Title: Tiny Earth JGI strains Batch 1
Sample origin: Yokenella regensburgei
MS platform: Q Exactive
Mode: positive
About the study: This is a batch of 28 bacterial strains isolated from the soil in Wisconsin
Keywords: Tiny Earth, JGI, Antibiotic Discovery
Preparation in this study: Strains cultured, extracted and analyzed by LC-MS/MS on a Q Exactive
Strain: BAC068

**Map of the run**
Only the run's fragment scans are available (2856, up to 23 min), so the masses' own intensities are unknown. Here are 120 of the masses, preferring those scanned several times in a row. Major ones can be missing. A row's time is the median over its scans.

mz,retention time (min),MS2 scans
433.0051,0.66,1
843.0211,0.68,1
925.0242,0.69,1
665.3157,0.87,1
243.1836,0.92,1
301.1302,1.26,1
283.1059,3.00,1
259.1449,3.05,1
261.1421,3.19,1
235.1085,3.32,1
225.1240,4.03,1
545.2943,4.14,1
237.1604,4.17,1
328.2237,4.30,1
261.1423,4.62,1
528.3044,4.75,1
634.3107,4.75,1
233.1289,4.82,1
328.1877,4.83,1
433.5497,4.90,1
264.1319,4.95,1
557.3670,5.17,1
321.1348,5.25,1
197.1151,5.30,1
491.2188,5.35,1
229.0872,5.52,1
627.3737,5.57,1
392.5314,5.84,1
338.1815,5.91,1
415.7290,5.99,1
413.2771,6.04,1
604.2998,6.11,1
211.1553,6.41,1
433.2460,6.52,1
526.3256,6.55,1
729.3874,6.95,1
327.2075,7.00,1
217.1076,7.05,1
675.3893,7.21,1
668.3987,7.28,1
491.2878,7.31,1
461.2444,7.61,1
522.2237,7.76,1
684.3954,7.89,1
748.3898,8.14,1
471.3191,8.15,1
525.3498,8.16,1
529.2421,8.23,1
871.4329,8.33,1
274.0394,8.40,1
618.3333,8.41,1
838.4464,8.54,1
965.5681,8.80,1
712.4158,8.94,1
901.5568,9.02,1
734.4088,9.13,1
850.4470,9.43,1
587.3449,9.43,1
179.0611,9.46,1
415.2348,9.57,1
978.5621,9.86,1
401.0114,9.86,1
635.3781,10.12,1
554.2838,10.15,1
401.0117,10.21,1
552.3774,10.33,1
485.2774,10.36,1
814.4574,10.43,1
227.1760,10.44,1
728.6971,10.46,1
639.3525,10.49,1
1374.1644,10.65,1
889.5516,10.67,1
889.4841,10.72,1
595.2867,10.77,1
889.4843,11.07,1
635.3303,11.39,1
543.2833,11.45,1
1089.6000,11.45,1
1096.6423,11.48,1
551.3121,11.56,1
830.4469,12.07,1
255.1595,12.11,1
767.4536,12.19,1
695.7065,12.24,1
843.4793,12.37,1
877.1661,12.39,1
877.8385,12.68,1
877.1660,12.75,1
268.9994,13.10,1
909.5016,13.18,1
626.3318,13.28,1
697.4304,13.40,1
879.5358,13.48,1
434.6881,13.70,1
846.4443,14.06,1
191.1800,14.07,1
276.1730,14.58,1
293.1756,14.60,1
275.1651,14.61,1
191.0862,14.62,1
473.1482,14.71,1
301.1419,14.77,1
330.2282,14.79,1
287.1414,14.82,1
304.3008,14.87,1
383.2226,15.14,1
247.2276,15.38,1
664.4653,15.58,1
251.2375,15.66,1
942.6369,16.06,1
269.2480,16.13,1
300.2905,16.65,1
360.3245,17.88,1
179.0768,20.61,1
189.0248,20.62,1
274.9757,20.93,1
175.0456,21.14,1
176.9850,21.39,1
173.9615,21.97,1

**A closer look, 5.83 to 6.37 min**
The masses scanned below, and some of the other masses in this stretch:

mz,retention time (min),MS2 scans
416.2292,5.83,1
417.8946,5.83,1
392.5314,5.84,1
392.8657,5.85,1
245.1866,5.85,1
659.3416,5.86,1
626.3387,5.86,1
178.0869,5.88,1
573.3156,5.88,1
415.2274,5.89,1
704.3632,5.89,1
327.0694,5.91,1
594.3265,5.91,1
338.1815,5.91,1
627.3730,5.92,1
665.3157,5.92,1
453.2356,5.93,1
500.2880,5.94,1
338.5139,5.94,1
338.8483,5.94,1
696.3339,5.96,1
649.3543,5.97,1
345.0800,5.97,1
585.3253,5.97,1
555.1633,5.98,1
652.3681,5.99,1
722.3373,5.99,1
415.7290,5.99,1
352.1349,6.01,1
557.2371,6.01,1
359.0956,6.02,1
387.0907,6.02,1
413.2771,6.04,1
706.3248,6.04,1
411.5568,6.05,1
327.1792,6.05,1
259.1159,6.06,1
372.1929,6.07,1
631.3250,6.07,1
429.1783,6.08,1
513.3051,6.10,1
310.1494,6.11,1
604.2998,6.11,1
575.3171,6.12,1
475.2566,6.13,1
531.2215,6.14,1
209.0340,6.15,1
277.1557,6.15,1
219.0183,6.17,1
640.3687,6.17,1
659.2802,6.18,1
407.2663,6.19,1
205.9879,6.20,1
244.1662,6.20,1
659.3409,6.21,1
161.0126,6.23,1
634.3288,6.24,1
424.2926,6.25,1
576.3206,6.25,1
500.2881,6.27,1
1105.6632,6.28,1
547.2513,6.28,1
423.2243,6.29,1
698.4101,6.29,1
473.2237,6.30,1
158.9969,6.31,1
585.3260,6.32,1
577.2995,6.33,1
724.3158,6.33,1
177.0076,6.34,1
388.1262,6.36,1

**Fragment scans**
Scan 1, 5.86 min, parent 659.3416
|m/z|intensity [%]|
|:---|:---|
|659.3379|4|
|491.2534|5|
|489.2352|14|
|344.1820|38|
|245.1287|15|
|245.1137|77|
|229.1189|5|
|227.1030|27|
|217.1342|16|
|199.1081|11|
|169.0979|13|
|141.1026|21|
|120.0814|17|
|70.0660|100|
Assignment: Likely formula C32H46N6O9 ([M+H]+, ion C32H47N6O9+).
Peak formulas, by exact mass: 70.0660 C4H8N+ | 120.0814 C8H10N+ | 141.1026 C7H13N2O+ | 169.0979 C8H13N2O2+ | 199.1081 C9H15N2O3+ | 217.1342 C13H17N2O+ | 227.1030 C10H15N2O4+ | 229.1189 C10H17N2O4+ | 245.1137 C10H17N2O5+ | 245.1287 C14H17N2O2+ | 344.1820 C15H26N3O6+ | 489.2352 C24H33N4O7+ | 659.3379 precursor
Ranked candidates for C32H46N6O9 [M+H]+: 24% CC(N)C(=O)N1CCCC1C(=O)NC(Cc1ccccc1)C(=O)N1CCCC1C(=O)NC(CCC(=O)O)C(=O)NC(C(=O)O)C(C)C (in silico) | 76% not listed

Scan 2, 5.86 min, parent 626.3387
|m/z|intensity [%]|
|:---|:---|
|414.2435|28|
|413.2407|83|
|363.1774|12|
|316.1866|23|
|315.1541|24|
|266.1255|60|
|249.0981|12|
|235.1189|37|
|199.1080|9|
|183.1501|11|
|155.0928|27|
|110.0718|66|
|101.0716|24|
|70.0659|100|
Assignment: Low-mass fragments fit 155.0928 C6H11N4O+, 110.0718 C5H8N3+, 101.0716 C4H9N2O+. Possible markers: 110.0718 (histidine immonium). No confident formula. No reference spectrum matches.

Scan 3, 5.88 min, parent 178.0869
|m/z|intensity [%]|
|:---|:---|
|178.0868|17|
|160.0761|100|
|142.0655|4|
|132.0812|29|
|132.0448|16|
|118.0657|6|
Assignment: Likely formula C10H11NO2 ([M+H]+, ion C10H12NO2+).
Peak formulas, by exact mass: 118.0657 C8H8N+ | 132.0448 C8H6NO+ | 132.0812 C9H10N+ | 142.0655 C10H8N+ | 160.0761 C10H10NO+ | 178.0868 precursor
Ranked candidates for C10H11NO2 [M+H]+: 6% 3-(2-hydroxyethyl)-1,3-dihydroindol-2-one, O=C1Nc2ccccc2C1CCO | 6% 3-hydroxy-1,3,4,5-tetrahydro-1-benzazepin-2-one, O=C1Nc2ccccc2CCC1O | 4% 3a-Hydroxyfuroindoline, OC12CCOC1Nc1ccccc12 | 3% CC1c2ccccc2NC(=O)C1O (in silico) | 81% not listed

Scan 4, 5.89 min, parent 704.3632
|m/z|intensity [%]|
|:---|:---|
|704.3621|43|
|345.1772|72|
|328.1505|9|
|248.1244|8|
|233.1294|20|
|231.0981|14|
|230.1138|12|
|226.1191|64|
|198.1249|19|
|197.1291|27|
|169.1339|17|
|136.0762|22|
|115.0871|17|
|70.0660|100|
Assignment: Likely formula C33H49N7O10 ([M+H]+, ion C33H50N7O10+). Class: Carboxylic acids and derivatives.
Peak formulas, by exact mass: 70.0660 C4H8N+ | 115.0871 C5H11N2O+ | 136.0762 C8H10NO+ | 169.1339 C9H17N2O+ | 197.1291 C10H17N2O2+ | 198.1249 C9H16N3O2+ | 226.1191 C10H16N3O3+ | 230.1138 C9H16N3O4+ | 231.0981 C9H15N2O5+ | 233.1294 C13H17N2O2+ | 248.1244 C9H18N3O5+ | 704.3621 precursor

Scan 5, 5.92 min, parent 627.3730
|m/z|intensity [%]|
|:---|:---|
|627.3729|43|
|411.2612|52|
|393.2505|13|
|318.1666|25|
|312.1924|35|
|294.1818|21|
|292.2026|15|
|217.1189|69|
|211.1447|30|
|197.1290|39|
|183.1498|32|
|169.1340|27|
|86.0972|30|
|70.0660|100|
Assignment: Tentatively CCC(C)C(NC(=O)C1CCCN1C(=O)C(N)C(C)C)C(=O)NC(C(=O)N1CCCC1C(=O)NC(C(=O)O)C(C)O)C(C)O or a related isomer (C29H50N6O9, [M+H]+). Class: Polypeptides.
Peak formulas, by exact mass: 70.0660 C4H8N+ | 86.0972 C5H12N+ | 169.1340 C9H17N2O+ | 183.1498 C10H19N2O+ | 197.1290 C10H17N2O2+ | 211.1447 C11H19N2O2+ | 217.1189 C9H17N2O4+ | 292.2026 C16H26N3O2+ | 294.1818 C15H24N3O3+ | 312.1924 C15H26N3O4+ | 318.1666 C13H24N3O6+ | 627.3729 precursor
Ranked candidates for C29H50N6O9 [M+H]+: 12% CCC(C)C(NC(=O)C1CCCN1C(=O)C(N)C(C)C)C(=O)NC(C(=O)N1CCCC1C(=O)NC(C(=O)O)C(C)O)C(C)O | 3% CC(C)CC(NC(=O)C1CCCN1C(=O)C(N)C(C)C)C(=O)NC(C(=O)N1CCCC1C(=O)NC(C(=O)O)C(C)O)C(C)O (in silico) | 85% not listed

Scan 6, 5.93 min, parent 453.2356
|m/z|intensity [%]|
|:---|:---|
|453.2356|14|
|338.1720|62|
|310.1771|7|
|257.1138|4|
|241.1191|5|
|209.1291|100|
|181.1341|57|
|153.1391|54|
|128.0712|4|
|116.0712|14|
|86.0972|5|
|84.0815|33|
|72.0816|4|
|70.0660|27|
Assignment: Likely formula C21H32N4O7 ([M+H]+, ion C21H33N4O7+). Class: Polypeptides.
Peak formulas, by exact mass: 70.0660 C4H8N+ | 72.0816 C4H10N+ | 84.0815 C5H10N+ | 86.0972 C5H12N+ | 116.0712 C5H10NO2+ | 128.0712 C6H10NO2+ | 153.1391 C9H17N2+ | 181.1341 C10H17N2O+ | 209.1291 C11H17N2O2+ | 241.1191 C11H17N2O4+ | 257.1138 C11H17N2O5+ | 310.1771 C15H24N3O4+ | 338.1720 C16H24N3O5+ | 453.2356 precursor

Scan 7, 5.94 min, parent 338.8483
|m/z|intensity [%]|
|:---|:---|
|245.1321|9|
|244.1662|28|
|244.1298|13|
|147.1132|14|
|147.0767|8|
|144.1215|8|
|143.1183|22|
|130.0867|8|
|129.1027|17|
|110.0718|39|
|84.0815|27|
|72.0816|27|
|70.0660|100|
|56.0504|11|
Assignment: Low-mass fragments fit 130.0867 C6H12NO2+, 129.1027 C6H13N2O+, 110.0718 C5H8N3+, 84.0815 C5H10N+. Possible markers: 110.0718 (histidine immonium), 84.0815 (lysine or pipecolate immonium). No confident formula. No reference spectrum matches.

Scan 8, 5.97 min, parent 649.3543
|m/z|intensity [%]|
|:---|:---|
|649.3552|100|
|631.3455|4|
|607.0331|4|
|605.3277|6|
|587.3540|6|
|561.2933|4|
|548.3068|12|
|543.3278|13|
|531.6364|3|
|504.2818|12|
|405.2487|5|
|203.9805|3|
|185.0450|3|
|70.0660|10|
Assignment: Comes out with scan 5, and together they fit one molecule, C29H50N6O9, as [M+H]+ there and [M+Na]+ here. Tentatively CCC(C)C(NC(=O)C1CCCN1C(=O)C(N)C(C)C)C(=O)NC(C(=O)N1CCCC1C(=O)NC(C(=O)O)C(C)O)C(C)O or a related isomer (C29H50N6O9, [M+Na]+). Class: Polypeptides. A better scan would help confirm this.
Peak formulas, by exact mass: 70.0660 C4H8N+ | 504.2818 C23H39N5NaO6+ | 548.3068 C25H43N5NaO7+ | 587.3540 C28H48N6NaO6+ | 605.3277 C27H46N6NaO8+ | 631.3455 C29H48N6NaO8+ | 649.3552 precursor
Ranked candidates for C29H50N6O9 [M+Na]+: 17% CCC(C)C(NC(=O)C1CCCN1C(=O)C(N)C(C)C)C(=O)NC(C(=O)N1CCCC1C(=O)NC(C(=O)O)C(C)O)C(C)O | 83% not listed

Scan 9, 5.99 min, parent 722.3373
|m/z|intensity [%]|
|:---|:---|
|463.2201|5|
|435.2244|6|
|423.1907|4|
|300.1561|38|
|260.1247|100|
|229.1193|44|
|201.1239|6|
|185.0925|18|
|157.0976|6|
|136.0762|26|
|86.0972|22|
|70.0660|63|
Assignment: Low-mass fragments fit 157.0976 C7H13N2O2+, 136.0762 C8H10NO+, 86.0972 C5H12N+. Possible markers: 136.0762 (tyrosine immonium), 86.0972 (leucine or isoleucine immonium). No confident formula. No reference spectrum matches.

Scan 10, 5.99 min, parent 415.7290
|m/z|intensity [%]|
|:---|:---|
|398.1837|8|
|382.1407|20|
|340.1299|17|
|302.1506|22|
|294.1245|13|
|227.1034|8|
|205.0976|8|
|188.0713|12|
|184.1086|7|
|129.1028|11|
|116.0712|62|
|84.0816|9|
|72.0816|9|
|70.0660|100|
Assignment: Low-mass fragments fit 129.1028 C6H13N2O+, 116.0712 C5H10NO2+, 84.0816 C5H10N+. No confident formula. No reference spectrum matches.

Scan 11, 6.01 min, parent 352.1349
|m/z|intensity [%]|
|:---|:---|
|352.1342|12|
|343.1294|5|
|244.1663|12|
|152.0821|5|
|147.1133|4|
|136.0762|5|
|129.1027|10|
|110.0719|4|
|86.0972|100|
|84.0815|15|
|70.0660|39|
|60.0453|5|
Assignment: Low-mass fragments fit 152.0821 C7H10N3O+, 129.1027 C6H13N2O+, 86.0972 C5H12N+, 84.0815 C5H10N+. Possible markers: 86.0972 (leucine or isoleucine immonium), 84.0815 (lysine or pipecolate immonium). No confident formula. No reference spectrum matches.

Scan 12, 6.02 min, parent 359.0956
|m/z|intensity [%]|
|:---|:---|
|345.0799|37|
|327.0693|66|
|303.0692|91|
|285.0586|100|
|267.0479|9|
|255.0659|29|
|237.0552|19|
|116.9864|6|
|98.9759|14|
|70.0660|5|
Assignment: Mass differences fit CH4O to 327.0693. Formula candidates: C19H19O5S+, score 0.65. Assuming C19H19O5S+: assigned ions: 345.0799 C18H17O5S+, 327.0693 C18H15O4S+, 303.0692 C16H15O4S+, 285.0586 C16H13O3S+, 267.0479 C16H11O2S+, 255.0659 C15H11O4+, 237.0552 C15H9O3+, 98.9759 H3O4S+. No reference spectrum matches.

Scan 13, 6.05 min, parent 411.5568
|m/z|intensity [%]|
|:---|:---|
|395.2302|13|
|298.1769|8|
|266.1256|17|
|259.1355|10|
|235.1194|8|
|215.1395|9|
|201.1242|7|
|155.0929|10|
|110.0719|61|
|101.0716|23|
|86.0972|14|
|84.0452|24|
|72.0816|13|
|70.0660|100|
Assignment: Low-mass fragments fit 155.0929 C6H11N4O+, 110.0719 C5H8N3+, 101.0716 C4H9N2O+, 86.0972 C5H12N+, 84.0452 C4H6NO+. Possible markers: 110.0719 (histidine immonium), 84.0452 (glutamate or glutamine fragment). No confident formula. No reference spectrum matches.

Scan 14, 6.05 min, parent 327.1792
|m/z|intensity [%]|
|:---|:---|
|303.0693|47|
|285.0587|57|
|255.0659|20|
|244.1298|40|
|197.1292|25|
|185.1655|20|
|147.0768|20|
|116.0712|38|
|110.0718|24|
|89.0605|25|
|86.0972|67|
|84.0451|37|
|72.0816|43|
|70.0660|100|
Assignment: Low-mass fragments fit 147.0768 C5H11N2O3+, 116.0712 C5H10NO2+, 110.0718 C5H8N3+, 89.0605 C4H9O2+, 86.0972 C5H12N+, 84.0451 C4H6NO+. Possible markers: 110.0718 (histidine immonium), 89.0605 (polyethylene glycol unit), 86.0972 (leucine or isoleucine immonium). No confident formula. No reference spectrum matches.

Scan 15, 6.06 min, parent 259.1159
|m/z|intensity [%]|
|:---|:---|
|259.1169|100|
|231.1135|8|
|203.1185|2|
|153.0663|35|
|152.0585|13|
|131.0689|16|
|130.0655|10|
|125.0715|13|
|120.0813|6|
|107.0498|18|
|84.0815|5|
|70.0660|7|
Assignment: Low-mass fragments fit 153.0663 C7H9N2O2+, 130.0655 C9H8N+, 125.0715 C6H9N2O+, 120.0813 C8H10N+, 107.0498 C7H7O+, 84.0815 C5H10N+. Possible markers: 130.0655 (indole methylene), 120.0813 (phenylalanine immonium). Formula candidates: C8H15N6O4+, score 0.36. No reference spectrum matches.

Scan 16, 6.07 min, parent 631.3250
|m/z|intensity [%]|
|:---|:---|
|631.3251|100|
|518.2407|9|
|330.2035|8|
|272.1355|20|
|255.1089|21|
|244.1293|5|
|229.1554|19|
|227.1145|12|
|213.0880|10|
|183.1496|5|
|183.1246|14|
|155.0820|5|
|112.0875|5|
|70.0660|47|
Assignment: Likely formula C26H46N8O8S ([M+H]+, ion C26H47N8O8S+).
Peak formulas, by exact mass: 70.0660 C4H8N+ | 112.0875 C5H10N3+ | 155.0820 C7H11N2O2+ | 183.1246 C8H15N4O+ | 183.1496 C10H19N2O+ | 227.1145 C9H15N4O3+ | 229.1554 C11H21N2O3+ | 330.2035 C15H28N3O5+ | 518.2407 C20H36N7O7S+ | 631.3251 precursor
Ranked candidates for C26H46N8O8S [M+H]+: 11% CSCCC(NC(=O)C(CC(=O)O)NC(=O)C(N)CCCNC(=N)N)C(=O)N1CCCC1C(=O)NC(CC(C)C)C(=O)O (in silico) | 89% not listed

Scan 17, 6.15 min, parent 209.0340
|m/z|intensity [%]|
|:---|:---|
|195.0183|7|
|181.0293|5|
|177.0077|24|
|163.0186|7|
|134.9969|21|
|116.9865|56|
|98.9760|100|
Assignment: Likely calcium adduct ion: CaC5H13O6+.

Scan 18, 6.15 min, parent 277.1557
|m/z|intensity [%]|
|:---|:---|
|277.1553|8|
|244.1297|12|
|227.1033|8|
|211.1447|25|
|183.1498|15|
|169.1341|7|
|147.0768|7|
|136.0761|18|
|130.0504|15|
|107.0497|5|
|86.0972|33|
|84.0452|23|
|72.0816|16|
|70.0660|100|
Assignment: Tentatively Cyclo(Tyr-Leu), CC(C)CC1NC(=O)C(Cc2ccc(O)cc2)NC1=O or a related isomer (C15H20N2O3, [M+H]+). Class: Carboxylic acids and derivatives.
Peak formulas, by exact mass: 70.0660 C4H8N+ | 72.0816 C4H10N+ | 84.0452 C4H6NO+ | 86.0972 C5H12N+ | 107.0497 C7H7O+ | 130.0504 C5H8NO3+ | 136.0761 C8H10NO+ | 147.0768 C5H11N2O3+ | 169.1341 C9H17N2O+ | 211.1447 C11H19N2O2+ | 277.1553 precursor
Ranked candidates for C15H20N2O3 [M+H]+: 20% Cyclo(Tyr-Leu), CC(C)CC1NC(=O)C(Cc2ccc(O)cc2)NC1=O | 13% CCC(C)C1NC(=O)C(Cc2ccc(O)cc2)NC1=O | 67% not listed

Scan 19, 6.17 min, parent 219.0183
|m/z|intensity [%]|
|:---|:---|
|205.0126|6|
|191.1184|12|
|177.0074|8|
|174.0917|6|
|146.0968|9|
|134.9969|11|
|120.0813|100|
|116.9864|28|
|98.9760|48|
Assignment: No confident formula. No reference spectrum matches.

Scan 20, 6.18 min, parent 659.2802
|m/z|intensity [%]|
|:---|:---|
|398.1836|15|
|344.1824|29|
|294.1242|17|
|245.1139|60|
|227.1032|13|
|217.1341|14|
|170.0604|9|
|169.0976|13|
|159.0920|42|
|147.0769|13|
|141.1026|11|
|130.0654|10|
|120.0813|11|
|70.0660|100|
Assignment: [M+H]+ of C29H38N8O10; probably NC(=O)CCC(NC(=O)C(CC(=O)O)NC(=O)C(Cc1c[nH]c2ccccc12)NC(=O)C1CCCN1C(=O)C(N)CC(N)=O)C(=O)O or a near isomer. Class: Polypeptides.
Peak formulas, by exact mass: 70.0660 C4H8N+ | 120.0813 C8H10N+ | 130.0654 C9H8N+ | 141.1026 C7H13N2O+ | 147.0769 C5H11N2O3+ | 159.0920 C10H11N2+ | 169.0976 C8H13N2O2+ | 170.0604 C11H8NO+ | 217.1341 C13H17N2O+ | 227.1032 C10H15N2O4+ | 245.1139 C10H17N2O5+ | 294.1242 C17H16N3O2+ | 344.1824 C15H26N3O6+

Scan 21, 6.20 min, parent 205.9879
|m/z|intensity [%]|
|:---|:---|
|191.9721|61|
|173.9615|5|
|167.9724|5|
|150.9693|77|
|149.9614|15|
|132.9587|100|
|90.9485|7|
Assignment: Likely inorganic or metal-containing ion.

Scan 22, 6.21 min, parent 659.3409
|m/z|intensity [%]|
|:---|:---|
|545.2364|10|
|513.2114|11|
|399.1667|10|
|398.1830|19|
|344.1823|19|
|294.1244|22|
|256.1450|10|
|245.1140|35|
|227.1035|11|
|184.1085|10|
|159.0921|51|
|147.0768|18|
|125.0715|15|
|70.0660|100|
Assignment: Likely formula C32H46N6O9 ([M+H]+, ion C32H47N6O9+). Class: Carboxylic acids and derivatives. A better scan would help confirm this.
Peak formulas, by exact mass: 70.0660 C4H8N+ | 125.0715 C6H9N2O+ | 147.0768 C5H11N2O3+ | 159.0921 C10H11N2+ | 184.1085 C8H14N3O2+ | 227.1035 C10H15N2O4+ | 245.1140 C10H17N2O5+ | 256.1450 C15H18N3O+ | 294.1244 C17H16N3O2+ | 344.1823 C15H26N3O6+ | 513.2114 C24H29N6O7+ | 545.2364 C25H33N6O8+
Ranked candidates for C32H46N6O9 [M+H]+: 19% CC(N)C(=O)N1CCCC1C(=O)NC(Cc1ccccc1)C(=O)N1CCCC1C(=O)NC(CCC(=O)O)C(=O)NC(C(=O)O)C(C)C (in silico) | 81% not listed

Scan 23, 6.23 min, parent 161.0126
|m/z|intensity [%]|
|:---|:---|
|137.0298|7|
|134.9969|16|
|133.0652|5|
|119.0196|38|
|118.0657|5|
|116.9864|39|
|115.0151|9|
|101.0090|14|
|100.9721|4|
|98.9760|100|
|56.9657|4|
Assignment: Likely magnesium adduct ion: MgC4H9O3S+.

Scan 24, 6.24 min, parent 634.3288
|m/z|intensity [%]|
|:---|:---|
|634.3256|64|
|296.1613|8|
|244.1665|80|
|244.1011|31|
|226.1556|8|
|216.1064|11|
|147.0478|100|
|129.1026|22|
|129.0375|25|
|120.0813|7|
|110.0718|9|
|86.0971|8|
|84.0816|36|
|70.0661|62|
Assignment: Low-mass fragments fit 129.1026 C6H13N2O+, 120.0813 C8H10N+, 110.0718 C5H8N3+, 86.0971 C5H12N+, 84.0816 C5H10N+. Possible markers: 84.0816 (lysine or pipecolate immonium). No confident formula. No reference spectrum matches.

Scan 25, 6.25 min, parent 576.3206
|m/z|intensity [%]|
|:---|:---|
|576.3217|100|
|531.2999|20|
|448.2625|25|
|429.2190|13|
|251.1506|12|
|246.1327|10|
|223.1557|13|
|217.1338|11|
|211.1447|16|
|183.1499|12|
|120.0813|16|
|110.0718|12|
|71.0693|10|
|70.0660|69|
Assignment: Mass differences fit CH3NO to 531.2999. Low-mass fragments fit 120.0813 C8H10N+, 110.0718 C5H8N3+. Possible markers: 120.0813 (phenylalanine immonium), 110.0718 (histidine immonium). No confident formula. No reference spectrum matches.

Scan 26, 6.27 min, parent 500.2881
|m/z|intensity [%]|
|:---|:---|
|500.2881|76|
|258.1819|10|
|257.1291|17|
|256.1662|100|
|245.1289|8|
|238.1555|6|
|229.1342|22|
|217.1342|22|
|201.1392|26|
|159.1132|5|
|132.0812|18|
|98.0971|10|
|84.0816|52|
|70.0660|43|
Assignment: Tentative composition C26H38N5O5+.
Peak formulas, by exact mass: 70.0660 C4H8N+ | 84.0816 C5H10N+ | 98.0971 C6H12N+ | 132.0812 C9H10N+ | 159.1132 C7H15N2O2+ | 201.1392 C13H17N2+ | 217.1342 C13H17N2O+ | 229.1342 C14H17N2O+ | 238.1555 C12H20N3O2+ | 245.1289 C14H17N2O2+ | 256.1662 C12H22N3O3+ | 257.1291 C15H17N2O2+ | 258.1819 C12H24N3O3+ | 500.2881 precursor

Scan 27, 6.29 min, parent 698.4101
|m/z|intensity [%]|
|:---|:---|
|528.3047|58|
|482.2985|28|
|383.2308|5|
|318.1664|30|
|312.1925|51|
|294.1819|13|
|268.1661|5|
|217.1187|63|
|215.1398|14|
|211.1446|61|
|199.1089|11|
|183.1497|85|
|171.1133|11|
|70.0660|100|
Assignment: Likely formula C32H55N7O10 ([M+H]+, ion C32H56N7O10+).
Peak formulas, by exact mass: 70.0660 C4H8N+ | 171.1133 C8H15N2O2+ | 183.1497 C10H19N2O+ | 199.1089 C9H15N2O3+ | 211.1446 C11H19N2O2+ | 215.1398 C10H19N2O3+ | 217.1187 C9H17N2O4+ | 268.1661 C13H22N3O3+ | 294.1819 C15H24N3O3+ | 312.1925 C15H26N3O4+ | 318.1664 C13H24N3O6+ | 383.2308 C18H31N4O5+ | 528.3047 C24H42N5O8+

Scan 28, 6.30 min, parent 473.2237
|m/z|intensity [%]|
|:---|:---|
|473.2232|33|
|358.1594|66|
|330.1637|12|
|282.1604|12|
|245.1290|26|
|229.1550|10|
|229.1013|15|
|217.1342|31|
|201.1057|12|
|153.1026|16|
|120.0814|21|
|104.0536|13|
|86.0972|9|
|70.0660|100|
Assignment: Likely formula C24H32N4O4S ([M+H]+, ion C24H33N4O4S+).
Peak formulas, by exact mass: 70.0660 C4H8N+ | 86.0972 C5H12N+ | 104.0536 C4H10NS+ | 120.0814 C8H10N+ | 153.1026 C8H13N2O+ | 201.1057 C9H17N2OS+ | 217.1342 C13H17N2O+ | 229.1550 C11H21N2O3+ | 245.1290 C14H17N2O2+ | 282.1604 C17H20N3O+ | 358.1594 C19H24N3O2S+ | 473.2232 precursor
Ranked candidates for C24H32N4O4S [M+H]+: 12% CSCCC1NC(=O)C2CCCN2C(=O)C(Cc2ccccc2)NC(=O)C2CCCN2C1=O (in silico) | 88% not listed

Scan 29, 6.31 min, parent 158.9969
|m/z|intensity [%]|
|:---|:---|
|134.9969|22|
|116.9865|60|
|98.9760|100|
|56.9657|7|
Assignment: Likely inorganic or metal-containing ion.

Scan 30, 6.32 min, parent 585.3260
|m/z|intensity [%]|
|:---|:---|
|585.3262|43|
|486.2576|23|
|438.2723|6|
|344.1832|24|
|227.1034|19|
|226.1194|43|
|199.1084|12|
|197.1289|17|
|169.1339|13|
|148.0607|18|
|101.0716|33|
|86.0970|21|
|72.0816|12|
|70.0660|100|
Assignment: Tentatively CC(C)CC(NC(=O)C(CCC(N)=O)NC(=O)C1CCCN1C(=O)C(N)C(C)C)C(=O)NC(CCC(=O)O)C(=O)O or a related isomer (C26H44N6O9, [M+H]+).
Peak formulas, by exact mass: 70.0660 C4H8N+ | 72.0816 C4H10N+ | 86.0970 C5H12N+ | 101.0716 C4H9N2O+ | 148.0607 C5H10NO4+ | 169.1339 C9H17N2O+ | 197.1289 C10H17N2O2+ | 199.1084 C9H15N2O3+ | 226.1194 C10H16N3O3+ | 227.1034 C10H15N2O4+ | 344.1832 C15H26N3O6+ | 486.2576 C21H36N5O8+ | 585.3262 precursor
Ranked candidates for C26H44N6O9 [M+H]+: 13% CC(C)CC(NC(=O)C(CCC(N)=O)NC(=O)C1CCCN1C(=O)C(N)C(C)C)C(=O)NC(CCC(=O)O)C(=O)O | 87% not listed

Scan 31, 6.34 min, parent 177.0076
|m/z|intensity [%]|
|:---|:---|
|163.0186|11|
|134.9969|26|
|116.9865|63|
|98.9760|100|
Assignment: Likely calcium adduct ion: CaC4H9O5+.

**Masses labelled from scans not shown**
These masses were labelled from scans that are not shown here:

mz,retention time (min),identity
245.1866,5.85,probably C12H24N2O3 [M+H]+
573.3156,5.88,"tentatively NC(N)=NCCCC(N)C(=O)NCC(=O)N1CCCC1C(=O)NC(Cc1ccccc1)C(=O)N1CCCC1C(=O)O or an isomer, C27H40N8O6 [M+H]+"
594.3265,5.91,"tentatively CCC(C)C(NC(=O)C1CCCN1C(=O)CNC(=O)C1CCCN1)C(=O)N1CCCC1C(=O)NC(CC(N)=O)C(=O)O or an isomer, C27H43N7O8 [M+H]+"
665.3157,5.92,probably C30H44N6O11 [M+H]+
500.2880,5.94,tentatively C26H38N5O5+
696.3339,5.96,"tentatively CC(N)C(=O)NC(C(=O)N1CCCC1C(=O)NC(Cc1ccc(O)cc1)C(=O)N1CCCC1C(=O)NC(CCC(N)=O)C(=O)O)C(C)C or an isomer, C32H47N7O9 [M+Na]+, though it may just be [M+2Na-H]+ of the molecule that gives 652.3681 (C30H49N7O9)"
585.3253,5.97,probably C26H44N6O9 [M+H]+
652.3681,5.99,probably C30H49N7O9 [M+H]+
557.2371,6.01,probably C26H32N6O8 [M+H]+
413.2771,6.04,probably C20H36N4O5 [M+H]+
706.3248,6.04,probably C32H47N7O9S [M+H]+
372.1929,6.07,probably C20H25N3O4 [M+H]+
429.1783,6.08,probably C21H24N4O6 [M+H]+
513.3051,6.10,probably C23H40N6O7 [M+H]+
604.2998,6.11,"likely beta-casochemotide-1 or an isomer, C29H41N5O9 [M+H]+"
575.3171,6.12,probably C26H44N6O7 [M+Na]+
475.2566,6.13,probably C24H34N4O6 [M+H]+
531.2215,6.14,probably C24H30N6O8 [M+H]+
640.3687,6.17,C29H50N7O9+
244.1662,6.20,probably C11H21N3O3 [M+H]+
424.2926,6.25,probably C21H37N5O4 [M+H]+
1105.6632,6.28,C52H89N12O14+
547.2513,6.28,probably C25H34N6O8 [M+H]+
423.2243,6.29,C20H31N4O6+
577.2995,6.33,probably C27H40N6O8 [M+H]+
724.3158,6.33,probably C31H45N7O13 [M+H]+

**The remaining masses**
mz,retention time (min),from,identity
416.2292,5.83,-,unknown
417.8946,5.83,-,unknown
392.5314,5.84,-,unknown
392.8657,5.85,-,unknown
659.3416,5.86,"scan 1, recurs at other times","probably C32H46N6O9 [M+H]+ (perhaps background, or a peak's tail)"
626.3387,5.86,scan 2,unknown
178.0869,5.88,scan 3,probably C10H11NO2 [M+H]+
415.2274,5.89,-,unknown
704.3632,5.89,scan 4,probably C33H49N7O10 [M+H]+
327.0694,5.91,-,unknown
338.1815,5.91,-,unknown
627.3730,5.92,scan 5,"tentatively CCC(C)C(NC(=O)C1CCCN1C(=O)C(N)C(C)C)C(=O)NC(C(=O)N1CCCC1C(=O)NC(C(=O)O)C(C)O)C(C)O or an isomer, C29H50N6O9 [M+H]+"
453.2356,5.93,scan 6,probably C21H32N4O7 [M+H]+
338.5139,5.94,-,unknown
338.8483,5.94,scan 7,unknown
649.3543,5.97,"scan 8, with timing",probably [M+Na]+ of the molecule that gives 627.3730 (C29H50N6O9)
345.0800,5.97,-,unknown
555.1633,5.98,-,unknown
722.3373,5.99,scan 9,unknown
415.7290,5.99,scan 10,unknown
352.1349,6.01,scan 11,unknown
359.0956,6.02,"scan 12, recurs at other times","unknown (perhaps background, or a peak's tail)"
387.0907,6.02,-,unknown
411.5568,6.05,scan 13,unknown
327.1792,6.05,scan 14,unknown
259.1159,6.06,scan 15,unknown
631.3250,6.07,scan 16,probably C26H46N8O8S [M+H]+
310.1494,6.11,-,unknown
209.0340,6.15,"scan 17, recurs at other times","probably a calcium adduct ion (perhaps background, or a peak's tail)"
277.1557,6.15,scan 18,"tentatively Cyclo(Tyr-Leu) or an isomer, C15H20N2O3 [M+H]+"
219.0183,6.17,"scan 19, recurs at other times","unknown (perhaps background, or a peak's tail)"
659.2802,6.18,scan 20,"likely NC(=O)CCC(NC(=O)C(CC(=O)O)NC(=O)C(Cc1c[nH]c2ccccc12)NC(=O)C1CCCN1C(=O)C(N)CC(N)=O)C(=O)O or an isomer, C29H38N8O10 [M+H]+"
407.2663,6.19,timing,probably [M+H-NH3]+ of the molecule that gives 424.2926 (C21H37N5O4)
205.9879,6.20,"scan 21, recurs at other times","probably an inorganic or metal-containing ion (perhaps background, or a peak's tail)"
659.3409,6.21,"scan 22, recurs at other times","probably C32H46N6O9 [M+H]+ (perhaps background, or a peak's tail)"
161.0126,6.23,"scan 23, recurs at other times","probably a magnesium adduct ion (perhaps background, or a peak's tail)"
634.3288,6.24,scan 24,unknown
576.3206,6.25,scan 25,unknown
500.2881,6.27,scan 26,tentatively C26H38N5O5+
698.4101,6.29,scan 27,probably C32H55N7O10 [M+H]+
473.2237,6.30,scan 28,probably C24H32N4O4S [M+H]+
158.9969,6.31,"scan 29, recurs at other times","probably an inorganic or metal-containing ion (perhaps background, or a peak's tail)"
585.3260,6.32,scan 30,"tentatively CC(C)CC(NC(=O)C(CCC(N)=O)NC(=O)C1CCCN1C(=O)C(N)C(C)C)C(=O)NC(CCC(=O)O)C(=O)O or an isomer, C26H44N6O9 [M+H]+"
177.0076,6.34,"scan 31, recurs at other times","probably a calcium adduct ion (perhaps background, or a peak's tail)"
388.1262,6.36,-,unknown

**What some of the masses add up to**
- At 5.92 min, 2 masses probably come from one molecule, tentatively CCC(C)C(NC(=O)C1CCCN1C(=O)C(N)C(C)C)C(=O)NC(C(=O)N1CCCC1C(=O)NC(C(=O)O)C(C)O)C(C)O or an isomer (C29H50N6O9): 627.3730 [M+H]+ and 649.3543 [M+Na]+.
- At 6.25 min, 2 masses probably come from one molecule, C21H37N5O4: 424.2926 [M+H]+ and 407.2663 [M+H-NH3]+.